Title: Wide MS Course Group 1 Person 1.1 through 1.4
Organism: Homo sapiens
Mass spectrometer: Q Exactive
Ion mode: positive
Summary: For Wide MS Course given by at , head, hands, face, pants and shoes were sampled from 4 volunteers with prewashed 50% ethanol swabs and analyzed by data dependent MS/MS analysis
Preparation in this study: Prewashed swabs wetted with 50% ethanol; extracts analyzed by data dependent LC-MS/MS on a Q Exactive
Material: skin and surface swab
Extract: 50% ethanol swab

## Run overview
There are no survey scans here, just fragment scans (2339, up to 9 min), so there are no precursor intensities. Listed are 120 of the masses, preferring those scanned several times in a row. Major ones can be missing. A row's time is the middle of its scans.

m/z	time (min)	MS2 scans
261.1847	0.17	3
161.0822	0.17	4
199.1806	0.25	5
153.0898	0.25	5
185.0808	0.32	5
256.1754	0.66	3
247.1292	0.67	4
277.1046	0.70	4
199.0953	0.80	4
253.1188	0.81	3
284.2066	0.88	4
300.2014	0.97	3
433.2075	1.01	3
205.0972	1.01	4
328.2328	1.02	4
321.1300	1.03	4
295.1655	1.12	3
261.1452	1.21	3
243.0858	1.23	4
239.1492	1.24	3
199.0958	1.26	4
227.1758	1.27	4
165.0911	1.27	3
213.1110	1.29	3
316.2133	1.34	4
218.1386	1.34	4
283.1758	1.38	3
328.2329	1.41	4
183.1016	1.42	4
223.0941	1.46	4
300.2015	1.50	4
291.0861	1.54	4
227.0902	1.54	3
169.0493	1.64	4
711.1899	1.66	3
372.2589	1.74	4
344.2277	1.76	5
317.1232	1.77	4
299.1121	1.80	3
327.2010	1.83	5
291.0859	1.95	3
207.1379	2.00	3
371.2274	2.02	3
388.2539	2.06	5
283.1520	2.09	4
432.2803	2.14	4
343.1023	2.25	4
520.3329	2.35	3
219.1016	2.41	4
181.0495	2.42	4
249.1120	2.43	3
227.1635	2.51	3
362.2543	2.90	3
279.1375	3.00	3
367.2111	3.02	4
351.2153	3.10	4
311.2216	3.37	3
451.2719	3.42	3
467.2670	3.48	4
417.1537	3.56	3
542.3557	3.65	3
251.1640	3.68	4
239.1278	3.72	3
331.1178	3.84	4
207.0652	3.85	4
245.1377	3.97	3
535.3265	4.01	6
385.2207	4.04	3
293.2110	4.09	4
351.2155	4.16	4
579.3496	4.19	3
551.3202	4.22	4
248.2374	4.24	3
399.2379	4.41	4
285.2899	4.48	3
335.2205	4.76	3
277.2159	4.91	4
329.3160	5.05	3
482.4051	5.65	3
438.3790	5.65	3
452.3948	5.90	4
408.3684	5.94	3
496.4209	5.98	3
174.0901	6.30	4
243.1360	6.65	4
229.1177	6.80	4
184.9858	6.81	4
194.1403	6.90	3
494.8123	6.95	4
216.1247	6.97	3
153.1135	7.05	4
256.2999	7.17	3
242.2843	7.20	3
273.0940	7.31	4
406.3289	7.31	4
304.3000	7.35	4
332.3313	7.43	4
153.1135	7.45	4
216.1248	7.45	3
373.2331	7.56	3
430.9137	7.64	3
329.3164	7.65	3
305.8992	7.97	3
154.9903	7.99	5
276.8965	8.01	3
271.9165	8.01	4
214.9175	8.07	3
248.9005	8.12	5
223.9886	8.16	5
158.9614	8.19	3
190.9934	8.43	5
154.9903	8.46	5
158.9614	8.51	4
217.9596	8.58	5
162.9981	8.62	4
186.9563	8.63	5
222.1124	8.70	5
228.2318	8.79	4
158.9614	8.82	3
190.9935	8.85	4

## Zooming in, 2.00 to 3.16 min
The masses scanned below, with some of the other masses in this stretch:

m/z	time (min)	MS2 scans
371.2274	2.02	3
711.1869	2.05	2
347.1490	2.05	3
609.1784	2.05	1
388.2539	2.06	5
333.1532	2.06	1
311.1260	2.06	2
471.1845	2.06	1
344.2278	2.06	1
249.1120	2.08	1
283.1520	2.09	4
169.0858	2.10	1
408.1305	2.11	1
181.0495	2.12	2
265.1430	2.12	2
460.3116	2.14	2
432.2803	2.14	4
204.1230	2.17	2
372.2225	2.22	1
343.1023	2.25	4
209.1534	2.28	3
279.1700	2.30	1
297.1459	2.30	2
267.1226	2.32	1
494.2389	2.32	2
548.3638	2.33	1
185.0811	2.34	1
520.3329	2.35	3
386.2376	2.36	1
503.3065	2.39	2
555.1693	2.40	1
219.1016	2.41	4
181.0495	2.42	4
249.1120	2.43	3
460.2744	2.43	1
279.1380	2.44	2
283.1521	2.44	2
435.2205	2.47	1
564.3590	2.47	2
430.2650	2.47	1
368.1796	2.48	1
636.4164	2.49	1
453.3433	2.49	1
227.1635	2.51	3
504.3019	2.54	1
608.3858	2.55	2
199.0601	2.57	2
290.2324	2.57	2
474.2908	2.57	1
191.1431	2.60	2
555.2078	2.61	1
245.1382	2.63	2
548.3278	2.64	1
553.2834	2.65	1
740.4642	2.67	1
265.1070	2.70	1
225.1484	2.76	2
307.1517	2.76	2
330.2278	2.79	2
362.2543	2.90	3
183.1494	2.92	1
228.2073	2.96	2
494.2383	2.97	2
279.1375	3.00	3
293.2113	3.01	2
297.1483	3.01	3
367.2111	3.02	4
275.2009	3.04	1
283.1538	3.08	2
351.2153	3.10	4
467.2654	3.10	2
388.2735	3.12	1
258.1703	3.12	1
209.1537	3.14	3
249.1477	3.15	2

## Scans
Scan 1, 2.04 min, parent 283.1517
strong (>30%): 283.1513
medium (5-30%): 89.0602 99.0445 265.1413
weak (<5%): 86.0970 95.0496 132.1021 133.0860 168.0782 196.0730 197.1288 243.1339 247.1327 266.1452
Losses from the precursor: H2O to 265.1413. Small ions: 133.0860 C6H13O3+, 132.1021 C6H14NO2+, 99.0445 C5H7O2+, 89.0602 C4H9O2+, 86.0970 C5H12N+.

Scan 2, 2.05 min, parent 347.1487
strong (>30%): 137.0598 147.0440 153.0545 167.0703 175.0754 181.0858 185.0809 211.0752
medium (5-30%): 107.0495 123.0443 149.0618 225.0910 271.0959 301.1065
Losses from the precursor: C2H6O to 301.1065. Small ions: 123.0443 C7H7O2+, 107.0495 C7H7O+.

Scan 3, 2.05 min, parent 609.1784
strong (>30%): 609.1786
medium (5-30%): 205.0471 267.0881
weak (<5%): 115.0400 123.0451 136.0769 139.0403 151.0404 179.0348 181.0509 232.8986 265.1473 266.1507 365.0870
Ion C26H34NaO15+, likely [M+Na]+ of C26H34O15; structure open. Confidence 0.93. Class: Tannins. This ion alone may not settle the call.
Peak formulas, by exact mass:
  609.1786 = C26H34NaO15+ precursor
  365.0870 = C17H17O9+
  266.1507 = C15H22O4+•
  205.0471 = C9H10NaO4+
  179.0348 = C9H7O4+
  123.0451 = C7H7O2+
  115.0400 = C5H7O3+

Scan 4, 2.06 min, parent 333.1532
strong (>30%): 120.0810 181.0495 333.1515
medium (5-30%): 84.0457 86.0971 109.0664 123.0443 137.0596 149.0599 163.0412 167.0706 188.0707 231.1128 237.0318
Small ions: 123.0443 C7H7O2+, 120.0810 C8H10N+, 86.0971 C5H12N+.

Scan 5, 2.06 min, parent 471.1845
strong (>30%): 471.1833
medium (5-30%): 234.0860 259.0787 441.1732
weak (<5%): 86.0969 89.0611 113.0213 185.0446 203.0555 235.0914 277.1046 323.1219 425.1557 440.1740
Losses from the precursor: CH2O to 441.1732. Small ions: 86.0969 C5H12N+.

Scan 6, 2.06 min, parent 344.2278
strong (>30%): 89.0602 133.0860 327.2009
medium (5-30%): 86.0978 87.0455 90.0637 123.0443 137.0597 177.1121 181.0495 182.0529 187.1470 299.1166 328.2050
[M+NH4]+ of C14H30O8, probably heptaethylene glycol, OCCOCCOCCOCCOCCOCCOCCO. Confidence 0.77.
Peak formulas, by exact mass:
  327.2009 = C14H31O8+ (NH3 lost)
  177.1121 = C8H17O4+
  137.0597 = C8H9O2+
  133.0860 = C6H13O3+
  123.0443 = C7H7O2+
  89.0602 = C4H9O2+
Chance of each structure for C14H30O8 [M+NH4]+:
  heptaethylene glycol, OCCOCCOCCOCCOCCOCCOCCO 0.77
  none of these 0.23

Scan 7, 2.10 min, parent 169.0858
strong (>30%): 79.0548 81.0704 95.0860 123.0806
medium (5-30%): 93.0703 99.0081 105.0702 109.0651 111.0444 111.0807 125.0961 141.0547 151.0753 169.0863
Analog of Terrein (CCCC1CC(=O)C(=O)C1=O); mass difference +14.0157, +CH2. Ion C9H13O3+, neutral C9H12O3. The link is tentative.
Peak formulas, by exact mass:
  169.0863 = C9H13O3+ precursor
  151.0753 = C9H11O2+ (H2O lost)
  123.0806 = C8H11O+ (CH2O2 lost)
  111.0807 = C7H11O+ (C2H2O2 lost)
  111.0444 = C6H7O2+ (C3H6O lost)
  109.0651 = C7H9O+ (C2H4O2 lost)
  105.0702 = C8H9+ (CH2O2 + H2O lost)
  99.0081 = C4H3O3+ (C5H10 lost)
  95.0860 = C7H11+ (C2H2O3 lost)
  93.0703 = C7H9+ (C2H4O3 lost)
  81.0704 = C6H9+ (C3H4O3 lost)
  79.0548 = C6H7+ (C3H6O3 lost)

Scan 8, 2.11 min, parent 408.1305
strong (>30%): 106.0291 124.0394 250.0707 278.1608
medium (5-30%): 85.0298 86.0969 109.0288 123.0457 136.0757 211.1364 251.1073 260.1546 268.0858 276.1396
Ion C19H22NO9+, likely [M+H]+ of C19H21NO9; structure open. Confidence 0.92. Class: Organooxygen compounds.
Peak formulas, by exact mass:
  251.1073 = C17H15O2+
  250.0707 = C12H12NO5+
  211.1364 = C15H17N+•
  136.0757 = C8H10NO+
  124.0394 = C6H6NO2+
  109.0288 = C6H5O2+
  106.0291 = C6H4NO+
  86.0969 = C5H12N+
Chance of each structure for C19H21NO9 [M+H]+:
  COc1cc(O)ccc1OC1OC(COC(=O)c2cccnc2)C(O)C(O)C1O (in silico) 0.07
  COc1cc(OC2OC(COC(=O)c3cccnc3)C(O)C(O)C2O)ccc1O (in silico) 0.03
  none of these 0.90

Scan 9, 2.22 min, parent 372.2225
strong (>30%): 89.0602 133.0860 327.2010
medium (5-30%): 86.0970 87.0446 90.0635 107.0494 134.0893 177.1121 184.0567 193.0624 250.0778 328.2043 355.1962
Ion C15H34NO9+, likely [M+NH4]+ of C15H30O9; structure open. Confidence 0.94. Class: Carboxylic acids and derivatives.
Peak formulas, by exact mass:
  355.1962 = C15H31O9+ (NH3 lost)
  327.2010 = C14H31O8+ (CH3NO lost)
  177.1121 = C8H17O4+
  133.0860 = C6H13O3+
  107.0494 = C7H7O+
  89.0602 = C4H9O2+
  87.0446 = C4H7O2+
Chance of each structure for C15H30O9 [M+NH4]+:
  O=C(O)CCOCCOCCOCCOCCOCCOCCO 0.43
  COC(=O)COCCOCCOCCOCCOCCOCCO 0.09
  none of these 0.48

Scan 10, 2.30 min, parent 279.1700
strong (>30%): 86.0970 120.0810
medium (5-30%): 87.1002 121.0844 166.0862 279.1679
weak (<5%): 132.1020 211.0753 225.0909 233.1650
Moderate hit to H-Leu-Phe-OH, CC(C)CC(N)C(=O)NC(Cc1ccccc1)C(=O)O; C15H22N2O3 as [M+H]+. The formula is firmer than the structure. The spectrum does not separate it from H-Phe-Leu-OH (CC(C)CC(NC(=O)C(N)Cc1ccccc1)C(=O)O).
Peak formulas, by exact mass:
  279.1679 = C15H23N2O3+ precursor
  166.0862 = C9H12NO2+
  120.0810 = C8H10N+
  86.0970 = C5H12N+

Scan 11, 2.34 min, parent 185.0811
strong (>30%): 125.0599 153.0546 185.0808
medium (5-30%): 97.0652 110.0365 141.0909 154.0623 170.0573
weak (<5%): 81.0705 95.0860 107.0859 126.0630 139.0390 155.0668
C9H12O4, [M+H]+: 3,4,5-Trimethoxyphenol or an isomer (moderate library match). Oc1cc(OC)c(OC)c(OC)c1. Belongs to Phenols.
Peak formulas, by exact mass:
  185.0808 = C9H13O4+ precursor
  154.0623 = C8H10O3+•
  153.0546 = C8H9O3+ (CH4O lost)
  139.0390 = C7H7O3+ (C2H6O lost)
  125.0599 = C7H9O2+ (C2H4O2 lost)

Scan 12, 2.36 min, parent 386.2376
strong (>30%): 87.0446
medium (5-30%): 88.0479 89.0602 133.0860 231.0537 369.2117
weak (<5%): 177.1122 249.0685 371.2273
Ion C16H36NO9+, likely [M+NH4]+ of C16H32O9; structure open. Confidence 0.98.
Peak formulas, by exact mass:
  369.2117 = C16H33O9+ (NH3 lost)
  177.1122 = C8H17O4+
  133.0860 = C6H13O3+
  89.0602 = C4H9O2+
  87.0446 = C4H7O2+
Chance of each structure for C16H32O9 [M+NH4]+:
  CC(=O)OCCOCCOCCOCCOCCOCCOCCO (in silico) 0.07
  COC(=O)CCOCCOCCOCCOCCOCCOCCO 0.03
  none of these 0.90

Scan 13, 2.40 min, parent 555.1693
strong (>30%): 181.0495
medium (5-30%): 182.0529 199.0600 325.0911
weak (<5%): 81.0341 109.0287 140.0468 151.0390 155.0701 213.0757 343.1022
Ion C25H31O14+, likely [M+H]+ of C25H30O14; structure open. Confidence 0.95. Class: Tannins.
Peak formulas, by exact mass:
  325.0911 = C15H17O8+
  199.0600 = C9H11O5+
  181.0495 = C9H9O4+
  151.0390 = C8H7O3+

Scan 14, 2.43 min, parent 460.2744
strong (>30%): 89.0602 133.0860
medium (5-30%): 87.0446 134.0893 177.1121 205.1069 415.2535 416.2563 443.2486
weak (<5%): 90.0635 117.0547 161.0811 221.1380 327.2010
Ion C19H42NO11+, likely [M+NH4]+ of C19H38O11; structure open. Confidence 0.94. Class: Carboxylic acids and derivatives.
Peak formulas, by exact mass:
  443.2486 = C19H39O11+ (NH3 lost)
  415.2535 = C18H39O10+ (CH3NO lost)
  221.1380 = C10H21O5+
  205.1069 = C9H17O5+
  177.1121 = C8H17O4+
  133.0860 = C6H13O3+
  89.0602 = C4H9O2+
  87.0446 = C4H7O2+
Chance of each structure for C19H38O11 [M+NH4]+:
  O=COCCOCCOCCOCCOCCOCCOCCOCCOCCO (in silico) 0.18
  O=C(O)CCOCCOCCOCCOCCOCCOCCOCCOCCO 0.12
  none of these 0.70

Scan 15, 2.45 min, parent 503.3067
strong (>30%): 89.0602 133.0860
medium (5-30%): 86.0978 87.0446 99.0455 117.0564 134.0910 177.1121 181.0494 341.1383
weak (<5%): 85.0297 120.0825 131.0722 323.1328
[M+H]+ of C22H46O12, probably undecaethylene glycol, OCCOCCOCCOCCOCCOCCOCCOCCOCCOCCOCCO. Confidence 0.90. Class: Organooxygen compounds. This scan alone may not settle the call.
Peak formulas, by exact mass:
  181.0494 = C9H9O4+
  177.1121 = C8H17O4+
  133.0860 = C6H13O3+
  89.0602 = C4H9O2+
  87.0446 = C4H7O2+
Chance of each structure for C22H46O12 [M+H]+:
  undecaethylene glycol, OCCOCCOCCOCCOCCOCCOCCOCCOCCOCCOCCO 0.90
  none of these 0.10

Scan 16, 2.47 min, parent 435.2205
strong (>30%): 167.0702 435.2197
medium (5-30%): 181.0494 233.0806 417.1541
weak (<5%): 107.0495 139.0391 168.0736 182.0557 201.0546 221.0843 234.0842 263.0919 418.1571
Ion C18H36NaO10+, likely [M+Na]+ of C18H36O10; structure open. This ion alone may not settle the call. Confidence 0.93.
Peak formulas, by exact mass:
  435.2197 = C18H36NaO10+ precursor
  233.0806 = C13H13O4+
  201.0546 = C12H9O3+
  181.0494 = C9H9O4+
  167.0702 = C9H11O3+
  139.0391 = C7H7O3+
  107.0495 = C7H7O+

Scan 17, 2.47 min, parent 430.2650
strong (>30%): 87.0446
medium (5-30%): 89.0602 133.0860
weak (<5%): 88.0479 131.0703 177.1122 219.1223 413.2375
Appears at about the same time as scan 16, and the two masses fit one molecule, C18H36O10, as [M+Na]+ there and [M+NH4]+ here. So this ion is probably C18H40NO10+.
Peak formulas, by exact mass:
  413.2375 = C18H37O10+ (NH3 lost)
  177.1122 = C8H17O4+
  133.0860 = C6H13O3+
  89.0602 = C4H9O2+
  87.0446 = C4H7O2+
Chance of each structure for C18H36O10 [M+NH4]+:
  CC(=O)OCCOCCOCCOCCOCCOCCOCCOCCO (in silico) 0.19
  OCCOCCOCCOC=COCCOCCOCCOCCOCCO 0.04
  none of these 0.77

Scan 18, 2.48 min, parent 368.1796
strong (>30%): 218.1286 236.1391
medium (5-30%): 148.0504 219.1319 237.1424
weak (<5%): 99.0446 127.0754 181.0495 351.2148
Ion C17H26N3O6+, likely [M+H]+ of C17H25N3O6; structure open. Confidence 0.93. Class: Pyrimidine nucleosides.
Peak formulas, by exact mass:
  236.1391 = C12H18N3O2+
  218.1286 = C12H16N3O+
  148.0504 = C7H6N3O+
Chance of each structure for C17H25N3O6 [M+H]+:
  CCCCCC(O)c1cnc2ccn(C3OC(CO)C(O)C3O)c(=O)n12 (in silico) 0.15
  none of these 0.85

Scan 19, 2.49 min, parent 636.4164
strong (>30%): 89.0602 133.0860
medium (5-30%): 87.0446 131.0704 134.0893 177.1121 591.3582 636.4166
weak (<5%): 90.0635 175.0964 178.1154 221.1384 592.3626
Ion C28H62NO14+, likely [M+NH4]+ of C28H58O14; structure open. Confidence 0.94. Class: Organooxygen compounds.
Peak formulas, by exact mass:
  636.4166 = C28H62NO14+ precursor
  591.3582 = C26H55O14+ (C2H7N lost)
  221.1384 = C10H21O5+
  177.1121 = C8H17O4+
  133.0860 = C6H13O3+
  131.0704 = C6H11O3+
  89.0602 = C4H9O2+
  87.0446 = C4H7O2+
Chance of each structure for C28H58O14 [M+NH4]+:
  CCOCCOCCOCCOCCOCCOCCOCCOCCOCCOCCOCCOCCOCCO 0.19
  OCCOCCOCCOCCOCCOCCOCCCCOCCOCCOCCOCCOCCOCCO (in silico) 0.13
  none of these 0.68

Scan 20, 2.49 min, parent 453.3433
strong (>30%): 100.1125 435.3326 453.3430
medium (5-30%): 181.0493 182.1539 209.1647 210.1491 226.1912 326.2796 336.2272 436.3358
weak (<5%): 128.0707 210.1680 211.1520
The ion is C24H45N4O4+. Confidence 1.00. Class: Lactams.
Peak formulas, by exact mass:
  453.3430 = C24H45N4O4+ precursor
  435.3326 = C24H43N4O3+ (H2O lost)
  336.2272 = C18H30N3O3+
  326.2796 = C18H36N3O2+
  226.1912 = C12H24N3O+
  210.1491 = C12H20NO2+
  209.1647 = C12H21N2O+
  182.1539 = C11H20NO+
  181.0493 = C9H9O4+
  128.0707 = C6H10NO2+
  100.1125 = C6H14N+

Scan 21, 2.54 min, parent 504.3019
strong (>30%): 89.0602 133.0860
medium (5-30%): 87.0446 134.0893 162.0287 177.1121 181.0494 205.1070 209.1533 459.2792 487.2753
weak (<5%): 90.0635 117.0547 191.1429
Ion C21H46NO12+, likely [M+NH4]+ of C21H42O12; structure open. Confidence 0.96.
Peak formulas, by exact mass:
  487.2753 = C21H43O12+ (NH3 lost)
  459.2792 = C20H43O11+ (CH3NO lost)
  209.1533 = C13H21O2+
  205.1070 = C9H17O5+
  191.1429 = C13H19O+
  181.0494 = C9H9O4+
  177.1121 = C8H17O4+
  133.0860 = C6H13O3+
  117.0547 = C5H9O3+
  89.0602 = C4H9O2+
  87.0446 = C4H7O2+
Chance of each structure for C21H42O12 [M+NH4]+:
  O=C(O)CCOCCOCCOCCOCCOCCOCCOCCOCCOCCO 0.15
  COC(=O)COCCOCCOCCOCCOCCOCCOCCOCCOCCO 0.07
  none of these 0.78

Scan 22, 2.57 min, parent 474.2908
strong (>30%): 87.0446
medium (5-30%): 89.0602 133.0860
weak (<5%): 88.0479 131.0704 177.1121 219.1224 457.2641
Ion C20H44NO11+, likely [M+NH4]+ of C20H40O11; structure open. Confidence 1.00. Class: Organooxygen compounds.
Peak formulas, by exact mass:
  177.1121 = C8H17O4+
  133.0860 = C6H13O3+
  89.0602 = C4H9O2+
  87.0446 = C4H7O2+
Chance of each structure for C20H40O11 [M+NH4]+:
  CC(=O)OCCOCCOCCOCCOCCOCCOCCOCCOCCO (in silico) 0.23
  none of these 0.77

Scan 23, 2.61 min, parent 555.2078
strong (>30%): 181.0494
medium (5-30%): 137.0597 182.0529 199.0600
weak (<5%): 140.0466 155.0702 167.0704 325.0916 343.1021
Ion C26H35O13+, likely [M+H]+ of C26H34O13; structure open. Confidence 0.99. Class: Tannins.
Peak formulas, by exact mass:
  343.1021 = C15H19O9+
  325.0916 = C15H17O8+
  199.0600 = C9H11O5+
  181.0494 = C9H9O4+
  137.0597 = C8H9O2+
Chance of each structure for C26H34O13 [M+H]+:
  COc1cc(C(=O)OCC2OC(Oc3c(OC)cc(CCCO)cc3OC)C(O)C(O)C2O)cc(OC)c1O (in silico) 0.12
  none of these 0.88

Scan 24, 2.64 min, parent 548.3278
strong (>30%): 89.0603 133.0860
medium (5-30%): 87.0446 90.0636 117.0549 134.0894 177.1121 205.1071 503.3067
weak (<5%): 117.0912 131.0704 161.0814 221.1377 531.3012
Ion C23H50NO13+, likely [M+NH4]+ of C23H46O13; structure open. Confidence 0.99. Class: Carboxylic acids and derivatives.
Peak formulas, by exact mass:
  531.3012 = C23H47O13+ (NH3 lost)
  503.3067 = C22H47O12+ (CH3NO lost)
  205.1071 = C9H17O5+
  177.1121 = C8H17O4+
  133.0860 = C6H13O3+
  131.0704 = C6H11O3+
  117.0549 = C5H9O3+
  89.0603 = C4H9O2+
  87.0446 = C4H7O2+
Chance of each structure for C23H46O13 [M+NH4]+:
  O=C(O)CCOCCOCCOCCOCCOCCOCCOCCOCCOCCOCCO 0.20
  COC(=O)COCCOCCOCCOCCOCCOCCOCCOCCOCCOCCO 0.12
  O=COCCOCCOCCOCCOCCOCCOCCOCCOCCOCCOCCO (in silico) 0.11
  none of these 0.57

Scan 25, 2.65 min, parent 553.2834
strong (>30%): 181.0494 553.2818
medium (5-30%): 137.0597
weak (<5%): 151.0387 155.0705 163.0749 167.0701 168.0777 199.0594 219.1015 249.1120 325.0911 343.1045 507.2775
Elutes with scan 24, and together they fit one molecule, C23H46O13, as [M+NH4]+ there and [M+Na]+ here. That would make the ion C23H46NaO13+.
Peak formulas, by exact mass:
  553.2818 = C23H46NaO13+ precursor
  507.2775 = C22H44NaO11+ (CH2O2 lost)
  219.1015 = C13H15O3+
  199.0594 = C9H11O5+
  181.0494 = C9H9O4+
  167.0701 = C9H11O3+
  155.0705 = C8H11O3+
  151.0387 = C8H7O3+
  137.0597 = C8H9O2+

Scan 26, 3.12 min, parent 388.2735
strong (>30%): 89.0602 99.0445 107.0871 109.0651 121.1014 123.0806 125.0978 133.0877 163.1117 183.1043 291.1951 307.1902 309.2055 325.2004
Small ions: 123.0806 C8H11O+, 121.1014 C9H13+, 109.0651 C7H9O+, 99.0445 C5H7O2+, 89.0602 C4H9O2+.

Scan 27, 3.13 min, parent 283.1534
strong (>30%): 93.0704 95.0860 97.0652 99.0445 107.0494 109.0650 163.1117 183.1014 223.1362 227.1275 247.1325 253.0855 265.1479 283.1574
Losses from the precursor: 2 H2O to 247.1325. Small ions: 109.0650 C7H9O+, 107.0494 C7H7O+, 99.0445 C5H7O2+, 97.0652 C6H9O+, 95.0860 C7H11+, 93.0704 C7H9+.

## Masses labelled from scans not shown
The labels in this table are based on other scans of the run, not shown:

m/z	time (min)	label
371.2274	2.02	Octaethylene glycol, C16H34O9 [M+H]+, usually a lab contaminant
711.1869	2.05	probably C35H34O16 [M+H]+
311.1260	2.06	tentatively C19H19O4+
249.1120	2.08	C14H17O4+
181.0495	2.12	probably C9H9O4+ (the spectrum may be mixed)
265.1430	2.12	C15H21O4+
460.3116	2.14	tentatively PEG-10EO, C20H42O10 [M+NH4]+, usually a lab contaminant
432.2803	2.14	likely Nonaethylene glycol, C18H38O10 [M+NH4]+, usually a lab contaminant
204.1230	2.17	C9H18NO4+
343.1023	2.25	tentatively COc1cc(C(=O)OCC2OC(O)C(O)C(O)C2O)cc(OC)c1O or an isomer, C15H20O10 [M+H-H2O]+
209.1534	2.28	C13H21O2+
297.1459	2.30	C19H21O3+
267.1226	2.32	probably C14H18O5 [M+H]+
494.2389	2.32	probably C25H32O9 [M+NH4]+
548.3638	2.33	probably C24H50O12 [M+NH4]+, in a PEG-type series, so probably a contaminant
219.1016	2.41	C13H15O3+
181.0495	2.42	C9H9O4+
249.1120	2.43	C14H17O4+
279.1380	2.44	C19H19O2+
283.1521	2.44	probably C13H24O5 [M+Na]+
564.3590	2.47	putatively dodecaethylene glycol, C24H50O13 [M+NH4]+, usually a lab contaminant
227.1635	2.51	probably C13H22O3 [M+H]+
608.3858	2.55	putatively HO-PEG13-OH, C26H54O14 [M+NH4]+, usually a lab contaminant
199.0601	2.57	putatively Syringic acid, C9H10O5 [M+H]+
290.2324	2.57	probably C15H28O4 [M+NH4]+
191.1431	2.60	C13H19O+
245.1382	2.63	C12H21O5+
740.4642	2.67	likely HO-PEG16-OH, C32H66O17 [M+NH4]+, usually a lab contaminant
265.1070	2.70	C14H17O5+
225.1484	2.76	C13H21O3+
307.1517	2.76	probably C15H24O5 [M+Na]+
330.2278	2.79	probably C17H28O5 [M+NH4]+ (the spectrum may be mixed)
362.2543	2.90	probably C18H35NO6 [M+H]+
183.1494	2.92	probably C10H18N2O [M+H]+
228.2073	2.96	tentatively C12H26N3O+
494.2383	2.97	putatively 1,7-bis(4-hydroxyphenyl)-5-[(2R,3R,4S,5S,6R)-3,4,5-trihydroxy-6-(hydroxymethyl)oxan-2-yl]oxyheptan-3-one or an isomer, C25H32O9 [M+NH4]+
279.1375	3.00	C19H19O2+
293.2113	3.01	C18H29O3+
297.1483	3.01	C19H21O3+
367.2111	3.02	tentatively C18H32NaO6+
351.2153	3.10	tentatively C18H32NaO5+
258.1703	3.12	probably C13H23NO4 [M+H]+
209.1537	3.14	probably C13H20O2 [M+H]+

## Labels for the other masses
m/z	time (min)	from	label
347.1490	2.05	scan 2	unknown
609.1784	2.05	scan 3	probably C26H34O15 [M+Na]+
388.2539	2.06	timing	probably [M+NH4]+ of the molecule that gives 371.2274 (Octaethylene glycol), usually a lab contaminant
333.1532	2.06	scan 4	unknown
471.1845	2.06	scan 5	unknown
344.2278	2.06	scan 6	likely heptaethylene glycol, C14H30O8 [M+NH4]+, usually a lab contaminant
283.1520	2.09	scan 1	unknown
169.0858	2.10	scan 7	C9H13O3+
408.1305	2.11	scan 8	probably C19H21NO9 [M+H]+
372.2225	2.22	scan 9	probably C15H30O9 [M+NH4]+, in a PEG-type series, so probably a contaminant
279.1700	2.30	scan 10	tentatively H-Leu-Phe-OH or an isomer, C15H22N2O3 [M+H]+
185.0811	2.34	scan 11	tentatively 3,4,5-Trimethoxyphenol or an isomer, C9H12O4 [M+H]+
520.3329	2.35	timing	probably [M+NH4]+ of the molecule that gives 503.3065 (likely undecaethylene glycol), usually a lab contaminant
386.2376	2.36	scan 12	probably C16H32O9 [M+NH4]+, in a PEG-type series, so probably a contaminant
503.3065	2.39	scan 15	likely undecaethylene glycol, C22H46O12 [M+H]+, usually a lab contaminant
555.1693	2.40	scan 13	probably C25H30O14 [M+H]+
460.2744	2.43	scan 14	probably C19H38O11 [M+NH4]+, in a PEG-type series, so probably a contaminant
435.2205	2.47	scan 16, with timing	probably [M+Na]+ of the molecule that gives 430.2650 (C18H36O10), in a PEG-type series, so probably a contaminant
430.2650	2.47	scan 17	probably C18H36O10 [M+NH4]+, in a PEG-type series, so probably a contaminant
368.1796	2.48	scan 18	probably C17H25N3O6 [M+H]+
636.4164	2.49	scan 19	probably C28H58O14 [M+NH4]+, in a PEG-type series, so probably a contaminant
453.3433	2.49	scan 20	C24H45N4O4+
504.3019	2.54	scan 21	probably C21H42O12 [M+NH4]+, in a PEG-type series, so probably a contaminant
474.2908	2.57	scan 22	probably C20H40O11 [M+NH4]+, in a PEG-type series, so probably a contaminant
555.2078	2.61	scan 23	probably C26H34O13 [M+H]+
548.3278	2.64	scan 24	probably C23H46O13 [M+NH4]+, in a PEG-type series, so probably a contaminant
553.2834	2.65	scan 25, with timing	probably [M+Na]+ of the molecule that gives 548.3278 (C23H46O13), in a PEG-type series, so probably a contaminant
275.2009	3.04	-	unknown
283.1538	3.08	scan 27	unknown
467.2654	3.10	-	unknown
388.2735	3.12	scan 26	unknown
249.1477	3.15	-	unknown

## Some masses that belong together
- At 2.02 min, 2 masses probably come from one molecule, Octaethylene glycol (C16H34O9), usually a lab contaminant: 371.2274 [M+H]+ and 388.2539 [M+NH4]+.
- At 2.39 min, 2 masses probably come from one molecule, likely undecaethylene glycol (C22H46O12), usually a lab contaminant: 503.3065 [M+H]+ and 520.3329 [M+NH4]+.
- At 2.47 min, 2 masses probably come from one molecule, C18H36O10, in a PEG-type series, so probably a contaminant: 430.2650 [M+NH4]+ and 435.2205 [M+Na]+.
- At 2.64 min, 2 masses probably come from one molecule, C23H46O13, in a PEG-type series, so probably a contaminant: 548.3278 [M+NH4]+ and 553.2834 [M+Na]+.